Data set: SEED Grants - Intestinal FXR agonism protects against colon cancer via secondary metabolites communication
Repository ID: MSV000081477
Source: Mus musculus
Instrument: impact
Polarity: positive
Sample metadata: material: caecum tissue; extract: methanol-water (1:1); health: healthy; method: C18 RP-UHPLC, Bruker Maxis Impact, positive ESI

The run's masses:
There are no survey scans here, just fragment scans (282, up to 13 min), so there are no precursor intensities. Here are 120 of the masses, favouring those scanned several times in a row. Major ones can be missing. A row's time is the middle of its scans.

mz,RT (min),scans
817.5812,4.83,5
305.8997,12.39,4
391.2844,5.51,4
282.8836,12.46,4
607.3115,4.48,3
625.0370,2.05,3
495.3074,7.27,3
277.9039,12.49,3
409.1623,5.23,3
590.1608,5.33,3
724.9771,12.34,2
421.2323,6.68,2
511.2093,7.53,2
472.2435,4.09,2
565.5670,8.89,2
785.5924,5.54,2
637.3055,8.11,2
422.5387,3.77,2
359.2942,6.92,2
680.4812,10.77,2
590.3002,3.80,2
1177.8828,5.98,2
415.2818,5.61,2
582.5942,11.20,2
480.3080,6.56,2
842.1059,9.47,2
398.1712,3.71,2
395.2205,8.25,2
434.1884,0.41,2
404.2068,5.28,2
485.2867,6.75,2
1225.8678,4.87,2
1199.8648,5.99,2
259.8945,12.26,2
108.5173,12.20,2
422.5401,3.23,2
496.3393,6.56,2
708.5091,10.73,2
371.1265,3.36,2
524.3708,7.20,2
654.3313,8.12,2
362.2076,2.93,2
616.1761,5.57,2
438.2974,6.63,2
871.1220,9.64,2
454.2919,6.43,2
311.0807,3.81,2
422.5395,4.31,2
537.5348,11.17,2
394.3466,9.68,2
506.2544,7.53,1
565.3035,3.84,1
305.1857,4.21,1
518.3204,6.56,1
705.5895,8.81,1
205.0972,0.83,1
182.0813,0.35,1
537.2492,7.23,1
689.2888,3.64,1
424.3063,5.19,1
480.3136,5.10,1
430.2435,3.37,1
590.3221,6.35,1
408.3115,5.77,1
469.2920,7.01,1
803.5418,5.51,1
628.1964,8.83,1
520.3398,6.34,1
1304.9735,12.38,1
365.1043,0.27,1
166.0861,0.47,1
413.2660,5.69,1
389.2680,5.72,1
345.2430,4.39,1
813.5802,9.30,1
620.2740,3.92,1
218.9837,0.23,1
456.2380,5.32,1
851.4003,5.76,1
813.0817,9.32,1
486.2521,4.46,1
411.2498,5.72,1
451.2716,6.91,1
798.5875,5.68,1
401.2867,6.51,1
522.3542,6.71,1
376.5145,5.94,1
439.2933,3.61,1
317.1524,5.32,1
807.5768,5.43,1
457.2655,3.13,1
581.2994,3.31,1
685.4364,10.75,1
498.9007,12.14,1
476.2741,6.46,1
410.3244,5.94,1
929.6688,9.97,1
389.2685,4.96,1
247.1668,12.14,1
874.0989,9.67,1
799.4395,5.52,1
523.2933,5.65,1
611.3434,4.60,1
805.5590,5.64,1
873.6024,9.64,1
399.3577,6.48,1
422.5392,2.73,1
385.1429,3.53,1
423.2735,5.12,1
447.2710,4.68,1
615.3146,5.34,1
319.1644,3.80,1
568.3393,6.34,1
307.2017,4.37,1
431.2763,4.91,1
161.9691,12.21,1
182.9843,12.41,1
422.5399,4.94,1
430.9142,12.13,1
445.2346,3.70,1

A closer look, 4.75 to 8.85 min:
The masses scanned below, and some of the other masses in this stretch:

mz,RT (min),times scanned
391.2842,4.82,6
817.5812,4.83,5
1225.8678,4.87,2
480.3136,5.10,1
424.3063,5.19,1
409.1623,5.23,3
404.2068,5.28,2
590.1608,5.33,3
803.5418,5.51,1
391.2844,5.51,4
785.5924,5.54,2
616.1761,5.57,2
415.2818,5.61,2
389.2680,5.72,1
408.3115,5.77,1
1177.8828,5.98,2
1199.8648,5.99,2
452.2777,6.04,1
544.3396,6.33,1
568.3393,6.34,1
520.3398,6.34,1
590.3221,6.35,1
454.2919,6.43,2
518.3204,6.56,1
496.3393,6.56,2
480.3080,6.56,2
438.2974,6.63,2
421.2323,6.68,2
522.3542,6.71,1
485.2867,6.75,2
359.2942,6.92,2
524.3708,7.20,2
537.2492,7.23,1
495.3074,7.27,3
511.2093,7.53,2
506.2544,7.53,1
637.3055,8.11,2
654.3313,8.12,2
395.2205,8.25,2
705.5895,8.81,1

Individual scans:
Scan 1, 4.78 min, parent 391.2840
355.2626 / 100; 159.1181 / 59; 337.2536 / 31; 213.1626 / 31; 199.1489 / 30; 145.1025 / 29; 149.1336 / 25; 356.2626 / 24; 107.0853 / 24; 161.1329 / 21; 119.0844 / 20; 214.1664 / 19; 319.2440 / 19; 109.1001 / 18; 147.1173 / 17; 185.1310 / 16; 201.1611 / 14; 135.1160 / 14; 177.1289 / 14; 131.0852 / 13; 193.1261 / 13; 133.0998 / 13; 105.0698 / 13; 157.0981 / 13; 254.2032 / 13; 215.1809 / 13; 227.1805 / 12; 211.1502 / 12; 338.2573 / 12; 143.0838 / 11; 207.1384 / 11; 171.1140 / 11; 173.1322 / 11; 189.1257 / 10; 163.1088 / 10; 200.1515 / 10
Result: [M+H-H2O]+ of Muricholic acid (C24H40O5); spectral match. C1CC(O)CC2C(O)C(O)C3C4CCC(C(C)CCC(=O)O)C4(C)CCC3C12C The spectrum does not separate it from 3a,4b,7a-trihydroxy-5b-cholanoic acid (CC(CCC(=O)O)C1CCC2C3C(O)CC4C(O)C(O)CCC4(C)C3CCC12C).
Peak formulas, by exact mass:
m/z 105.0698 C8H9+
m/z 107.0853 C8H11+
m/z 109.1001 C8H13+
m/z 119.0844 C9H11+
m/z 131.0852 C10H11+
m/z 135.1160 C10H15+
m/z 147.1173 C11H15+
m/z 161.1329 C12H17+
m/z 173.1322 C13H17+
m/z 207.1384 C13H19O2+
m/z 213.1626 C16H21+
m/z 254.2032 C19H26+•
m/z 355.2626 C24H35O2+ (loss of 2 H2O)

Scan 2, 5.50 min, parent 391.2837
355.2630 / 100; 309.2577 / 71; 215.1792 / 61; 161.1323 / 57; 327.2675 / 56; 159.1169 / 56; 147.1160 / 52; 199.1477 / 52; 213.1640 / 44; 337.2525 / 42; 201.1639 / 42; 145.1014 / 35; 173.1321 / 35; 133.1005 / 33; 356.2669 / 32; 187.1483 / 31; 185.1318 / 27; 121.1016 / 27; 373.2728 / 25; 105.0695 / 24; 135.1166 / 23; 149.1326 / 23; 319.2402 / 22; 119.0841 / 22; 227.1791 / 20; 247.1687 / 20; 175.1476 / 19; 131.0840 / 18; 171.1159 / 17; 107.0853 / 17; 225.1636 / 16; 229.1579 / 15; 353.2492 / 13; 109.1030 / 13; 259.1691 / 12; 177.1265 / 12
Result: 12-Ketolithocholic acid, C24H38O4, [M+H]+, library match (level 2). SMILES CC(CCC(=O)O)C1CCC2C3CCC4CC(O)CCC4(C)C3CC(=O)C12C Regioisomers cannot be ruled out by MS2.
Peak formulas, by exact mass:
m/z 105.0695 C8H9+
m/z 107.0853 C8H11+
m/z 121.1016 C9H13+
m/z 133.1005 C10H13+
m/z 135.1166 C10H15+
m/z 145.1014 C11H13+
m/z 147.1160 C11H15+
m/z 149.1326 C11H17+
m/z 159.1169 C12H15+
m/z 161.1323 C12H17+
m/z 171.1159 C13H15+
m/z 173.1321 C13H17+
m/z 175.1476 C13H19+
m/z 185.1318 C14H17+
m/z 187.1483 C14H19+
m/z 199.1477 C15H19+
m/z 201.1639 C15H21+
m/z 213.1640 C16H21+
m/z 215.1792 C16H23+
m/z 227.1791 C17H23+
m/z 229.1579 C16H21O+
m/z 247.1687 C16H23O2+
m/z 259.1691 C17H23O2+
m/z 309.2577 C23H33+
m/z 319.2402 C24H31+
m/z 327.2675 C23H35O+ (loss of CH2O2 + H2O)
m/z 337.2525 C24H33O+ (loss of 3 H2O)
m/z 355.2630 C24H35O2+ (loss of 2 H2O)
m/z 373.2728 C24H37O3+ (loss of H2O)

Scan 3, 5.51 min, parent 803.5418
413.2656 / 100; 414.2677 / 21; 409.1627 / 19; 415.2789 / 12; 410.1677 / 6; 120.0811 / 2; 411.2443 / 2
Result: Comes out with scan 2, and the two masses fit one molecule, C24H38O4, as [M+H]+ there and [2M+Na]+ here. That would make the ion C48H76NaO8+.
Peak formulas, by exact mass:
m/z 413.2656 C24H38NaO4+

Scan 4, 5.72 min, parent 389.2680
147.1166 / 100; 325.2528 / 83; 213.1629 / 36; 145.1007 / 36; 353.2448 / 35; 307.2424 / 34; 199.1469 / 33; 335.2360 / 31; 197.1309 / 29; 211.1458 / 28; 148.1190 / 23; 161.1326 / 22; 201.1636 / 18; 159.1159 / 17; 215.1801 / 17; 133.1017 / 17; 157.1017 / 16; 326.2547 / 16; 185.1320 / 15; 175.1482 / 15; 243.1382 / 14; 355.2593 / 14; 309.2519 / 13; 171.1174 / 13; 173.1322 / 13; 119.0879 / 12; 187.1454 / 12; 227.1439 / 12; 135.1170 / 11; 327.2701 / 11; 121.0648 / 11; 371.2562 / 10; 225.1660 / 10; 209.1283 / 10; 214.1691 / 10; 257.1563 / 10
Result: Ion formula C24H37O4+; adduct and structure open. (p = 1.00).
Peak formulas, by exact mass:
m/z 121.0648 C8H9O+
m/z 133.1017 C10H13+
m/z 135.1170 C10H15+
m/z 145.1007 C11H13+
m/z 147.1166 C11H15+
m/z 157.1017 C12H13+
m/z 159.1159 C12H15+
m/z 161.1326 C12H17+
m/z 171.1174 C13H15+
m/z 173.1322 C13H17+
m/z 175.1482 C13H19+
m/z 185.1320 C14H17+
m/z 199.1469 C15H19+
m/z 201.1636 C15H21+
m/z 213.1629 C16H21+
m/z 243.1382 C16H19O2+
m/z 307.2424 C23H31+
m/z 325.2528 C23H33O+ (loss of CH2O2 + H2O)
m/z 335.2360 C24H31O+ (loss of 3 H2O)
m/z 371.2562 C24H35O3+ (loss of H2O)

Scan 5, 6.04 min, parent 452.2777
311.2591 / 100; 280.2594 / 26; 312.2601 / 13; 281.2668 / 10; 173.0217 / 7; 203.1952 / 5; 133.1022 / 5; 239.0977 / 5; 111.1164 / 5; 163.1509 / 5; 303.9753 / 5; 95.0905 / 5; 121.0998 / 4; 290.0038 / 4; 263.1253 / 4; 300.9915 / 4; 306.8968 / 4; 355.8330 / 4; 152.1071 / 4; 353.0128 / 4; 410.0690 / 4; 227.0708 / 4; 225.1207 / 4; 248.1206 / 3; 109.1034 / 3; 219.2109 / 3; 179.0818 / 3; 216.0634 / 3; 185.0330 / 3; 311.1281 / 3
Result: Lipid: LPE 16:1 (C21H42NO7P, [M+H]+). Double-bond position and branching are not determined.
Peak formulas, by exact mass:
m/z 111.1164 C8H15+

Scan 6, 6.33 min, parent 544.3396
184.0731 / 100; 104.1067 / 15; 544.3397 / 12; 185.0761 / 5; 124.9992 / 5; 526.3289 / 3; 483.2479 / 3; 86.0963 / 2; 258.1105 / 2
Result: Level 3: LPC 20:4 | C28H50NO7P | [M+H]+. The chain is known only by its carbons and double bonds.
Peak formulas, by exact mass:
m/z 104.1067 C5H14NO+
m/z 124.9992 C2H6O4P+
m/z 184.0731 C5H15NO4P+
m/z 544.3397 precursor

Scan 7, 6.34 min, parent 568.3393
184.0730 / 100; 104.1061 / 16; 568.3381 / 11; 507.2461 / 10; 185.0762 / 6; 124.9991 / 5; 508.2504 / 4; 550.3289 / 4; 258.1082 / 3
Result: Level 3: LPC 22:6 | C30H50NO7P | [M+H]+.
Peak formulas, by exact mass:
m/z 104.1061 C5H14NO+
m/z 124.9991 C2H6O4P+
m/z 184.0730 C5H15NO4P+
m/z 568.3381 precursor

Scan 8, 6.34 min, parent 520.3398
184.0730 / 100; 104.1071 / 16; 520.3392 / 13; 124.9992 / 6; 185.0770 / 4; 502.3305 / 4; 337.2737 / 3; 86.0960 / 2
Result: LPC 18:2, C26H50NO7P, [M+H]+; lysophosphatidylcholine by its class-specific fragments. Double-bond position and branching are not determined.
Peak formulas, by exact mass:
m/z 104.1071 C5H14NO+
m/z 124.9992 C2H6O4P+
m/z 184.0730 C5H15NO4P+
m/z 520.3392 precursor

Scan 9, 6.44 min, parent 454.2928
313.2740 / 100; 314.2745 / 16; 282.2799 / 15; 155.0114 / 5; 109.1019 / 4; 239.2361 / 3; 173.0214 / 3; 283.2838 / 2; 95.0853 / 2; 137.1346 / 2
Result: Lipid: LPE 16:0 (C21H44NO7P, [M+H]+).
Peak formulas, by exact mass:
m/z 109.1019 C8H13+
m/z 313.2740 C19H37O3+

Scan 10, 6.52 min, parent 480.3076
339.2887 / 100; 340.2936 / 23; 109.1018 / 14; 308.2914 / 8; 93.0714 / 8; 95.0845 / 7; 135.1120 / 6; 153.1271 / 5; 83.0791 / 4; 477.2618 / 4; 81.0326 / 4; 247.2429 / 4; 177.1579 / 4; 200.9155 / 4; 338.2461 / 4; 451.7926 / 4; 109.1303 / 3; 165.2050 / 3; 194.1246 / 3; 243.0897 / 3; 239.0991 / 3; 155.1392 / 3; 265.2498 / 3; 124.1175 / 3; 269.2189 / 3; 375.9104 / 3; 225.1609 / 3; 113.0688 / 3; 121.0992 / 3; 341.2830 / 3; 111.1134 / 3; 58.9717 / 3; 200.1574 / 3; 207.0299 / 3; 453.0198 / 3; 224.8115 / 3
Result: Level 3: LPE 18:1 | C23H46NO7P | [M+H]+. The chain is known only by its carbons and double bonds.
Peak formulas, by exact mass:
m/z 81.0326 C5H5O+
m/z 95.0845 C7H11+
m/z 109.1018 C8H13+
m/z 153.1271 C10H17O+
m/z 339.2887 C21H39O3+

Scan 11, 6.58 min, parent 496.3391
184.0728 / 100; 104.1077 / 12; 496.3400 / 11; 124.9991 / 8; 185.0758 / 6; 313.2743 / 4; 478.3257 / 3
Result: [M+H]+ of LPC 16:0, C24H50NO7P (rule-based lipid annotation).
Peak formulas, by exact mass:
m/z 104.1077 C5H14NO+
m/z 124.9991 C2H6O4P+
m/z 184.0728 C5H15NO4P+
m/z 496.3400 precursor

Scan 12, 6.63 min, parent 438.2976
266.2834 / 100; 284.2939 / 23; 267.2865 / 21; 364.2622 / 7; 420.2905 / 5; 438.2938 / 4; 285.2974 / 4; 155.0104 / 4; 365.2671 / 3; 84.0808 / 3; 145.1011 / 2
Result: Likely formula C21H44NO6P ([M+H]+, ion C21H45NO6P+). (p = 0.97).
Peak formulas, by exact mass:
m/z 266.2834 C18H36N+
m/z 284.2939 C18H38NO+
m/z 438.2938 precursor

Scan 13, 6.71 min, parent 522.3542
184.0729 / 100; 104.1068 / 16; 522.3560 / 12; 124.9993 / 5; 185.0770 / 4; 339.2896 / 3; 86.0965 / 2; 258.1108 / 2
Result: lysophosphatidylcholine; LPC 18:1; C26H52NO7P; [M+H]+. Double-bond position and branching are not determined.
Peak formulas, by exact mass:
m/z 104.1068 C5H14NO+
m/z 124.9993 C2H6O4P+
m/z 184.0729 C5H15NO4P+
m/z 522.3560 precursor

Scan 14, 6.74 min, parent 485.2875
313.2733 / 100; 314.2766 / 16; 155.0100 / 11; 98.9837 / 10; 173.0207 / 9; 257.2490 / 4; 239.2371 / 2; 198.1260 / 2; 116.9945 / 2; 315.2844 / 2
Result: Tentative: LPG 16:0 (C22H45O9P, [M+H]+). Branching and the place of the chain on the backbone are not determined.
Peak formulas, by exact mass:
m/z 155.0100 C3H8O5P+
m/z 173.0207 C3H10O6P+
m/z 239.2371 C16H31O+
m/z 313.2733 C19H37O3+

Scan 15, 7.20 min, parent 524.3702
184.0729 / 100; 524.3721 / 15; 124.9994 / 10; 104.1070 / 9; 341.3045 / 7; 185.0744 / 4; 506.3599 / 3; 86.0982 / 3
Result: Level 3: LPC 18:0 | C26H54NO7P | [M+H]+.
Peak formulas, by exact mass:
m/z 104.1070 C5H14NO+
m/z 124.9994 C2H6O4P+
m/z 184.0729 C5H15NO4P+
m/z 341.3045 C21H41O3+
m/z 524.3721 precursor

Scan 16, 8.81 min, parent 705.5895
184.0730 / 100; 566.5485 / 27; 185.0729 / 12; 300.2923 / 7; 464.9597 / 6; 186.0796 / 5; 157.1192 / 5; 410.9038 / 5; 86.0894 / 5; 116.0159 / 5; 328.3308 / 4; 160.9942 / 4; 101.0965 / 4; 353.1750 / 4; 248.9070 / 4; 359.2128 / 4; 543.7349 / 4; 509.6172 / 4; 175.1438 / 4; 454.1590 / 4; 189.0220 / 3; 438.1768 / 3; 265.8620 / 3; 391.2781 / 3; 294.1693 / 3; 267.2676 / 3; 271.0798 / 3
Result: sphingomyelin; SM 34:0;O2; C39H81N2O6P; [M+H]+. Sum composition; the individual chains are not resolved.
Peak formulas, by exact mass:
m/z 184.0730 C5H15NO4P+
m/z 566.5485 C36H72NO3+

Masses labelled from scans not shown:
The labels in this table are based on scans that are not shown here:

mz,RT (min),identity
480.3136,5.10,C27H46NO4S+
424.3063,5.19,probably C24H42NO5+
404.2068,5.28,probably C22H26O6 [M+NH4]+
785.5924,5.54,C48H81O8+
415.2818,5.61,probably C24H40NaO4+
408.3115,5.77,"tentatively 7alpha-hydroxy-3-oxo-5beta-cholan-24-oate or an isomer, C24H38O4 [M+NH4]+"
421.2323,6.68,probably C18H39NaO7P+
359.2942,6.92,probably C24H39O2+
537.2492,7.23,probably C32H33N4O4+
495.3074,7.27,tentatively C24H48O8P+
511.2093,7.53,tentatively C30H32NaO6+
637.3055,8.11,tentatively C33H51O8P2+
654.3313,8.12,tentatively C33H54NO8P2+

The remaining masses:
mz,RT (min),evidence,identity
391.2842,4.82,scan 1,"putatively Muricholic acid or an isomer, C24H40O5 [M+H-H2O]+"
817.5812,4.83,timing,probably [2M+H]+ of the molecule that gives 391.2842 (putatively Muricholic acid or an isomer)
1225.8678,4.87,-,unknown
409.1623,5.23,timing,probably [M+Na]+ of the molecule that gives 404.2068 (C22H26O6)
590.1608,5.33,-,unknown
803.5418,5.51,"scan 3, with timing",probably [2M+Na]+ of the molecule that gives 391.2844 (putatively 12-Ketolithocholic acid)
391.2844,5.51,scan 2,"putatively 12-Ketolithocholic acid, C24H38O4 [M+H]+"
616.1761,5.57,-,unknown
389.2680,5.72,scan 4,C24H37O4+
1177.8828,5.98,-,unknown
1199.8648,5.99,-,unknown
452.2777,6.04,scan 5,"LPE 16:1, C21H42NO7P [M+H]+"
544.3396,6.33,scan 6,"LPC 20:4, C28H50NO7P [M+H]+"
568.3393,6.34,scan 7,"LPC 22:6, C30H50NO7P [M+H]+"
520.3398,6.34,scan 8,"LPC 18:2, C26H50NO7P [M+H]+"
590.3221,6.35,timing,probably [M+Na]+ of the molecule that gives 568.3393 (LPC 22:6)
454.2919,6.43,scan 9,"LPE 16:0, C21H44NO7P [M+H]+"
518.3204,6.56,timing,probably [M+Na]+ of the molecule that gives 496.3393 (LPC 16:0)
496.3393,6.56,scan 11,"LPC 16:0, C24H50NO7P [M+H]+"
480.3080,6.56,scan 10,"LPE 18:1, C23H46NO7P [M+H]+"
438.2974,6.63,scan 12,probably C21H44NO6P [M+H]+
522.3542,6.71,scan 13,"LPC 18:1, C26H52NO7P [M+H]+"
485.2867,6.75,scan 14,"tentatively LPG 16:0 or an isomer, C22H45O9P [M+H]+"
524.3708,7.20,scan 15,"LPC 18:0, C26H54NO7P [M+H]+"
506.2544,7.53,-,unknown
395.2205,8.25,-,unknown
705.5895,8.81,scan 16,"SM 34:0;O2, C39H81N2O6P [M+H]+"

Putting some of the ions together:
- At 4.82 min, 2 masses probably come from one molecule, putatively Muricholic acid or an isomer (C24H40O5): 391.2842 [M+H-H2O]+ and 817.5812 [2M+H]+.
- At 5.28 min, 2 masses probably come from one molecule, C22H26O6: 404.2068 [M+NH4]+ and 409.1623 [M+Na]+.
- At 5.51 min, 2 masses probably come from one molecule, putatively 12-Ketolithocholic acid (C24H38O4): 391.2844 [M+H]+ and 803.5418 [2M+Na]+.
- At 6.34 min, 2 masses probably come from one molecule, LPC 22:6 (C30H50NO7P): 568.3393 [M+H]+ and 590.3221 [M+Na]+.
- At 6.56 min, 2 masses probably come from one molecule, LPC 16:0 (C24H50NO7P): 496.3393 [M+H]+ and 518.3204 [M+Na]+.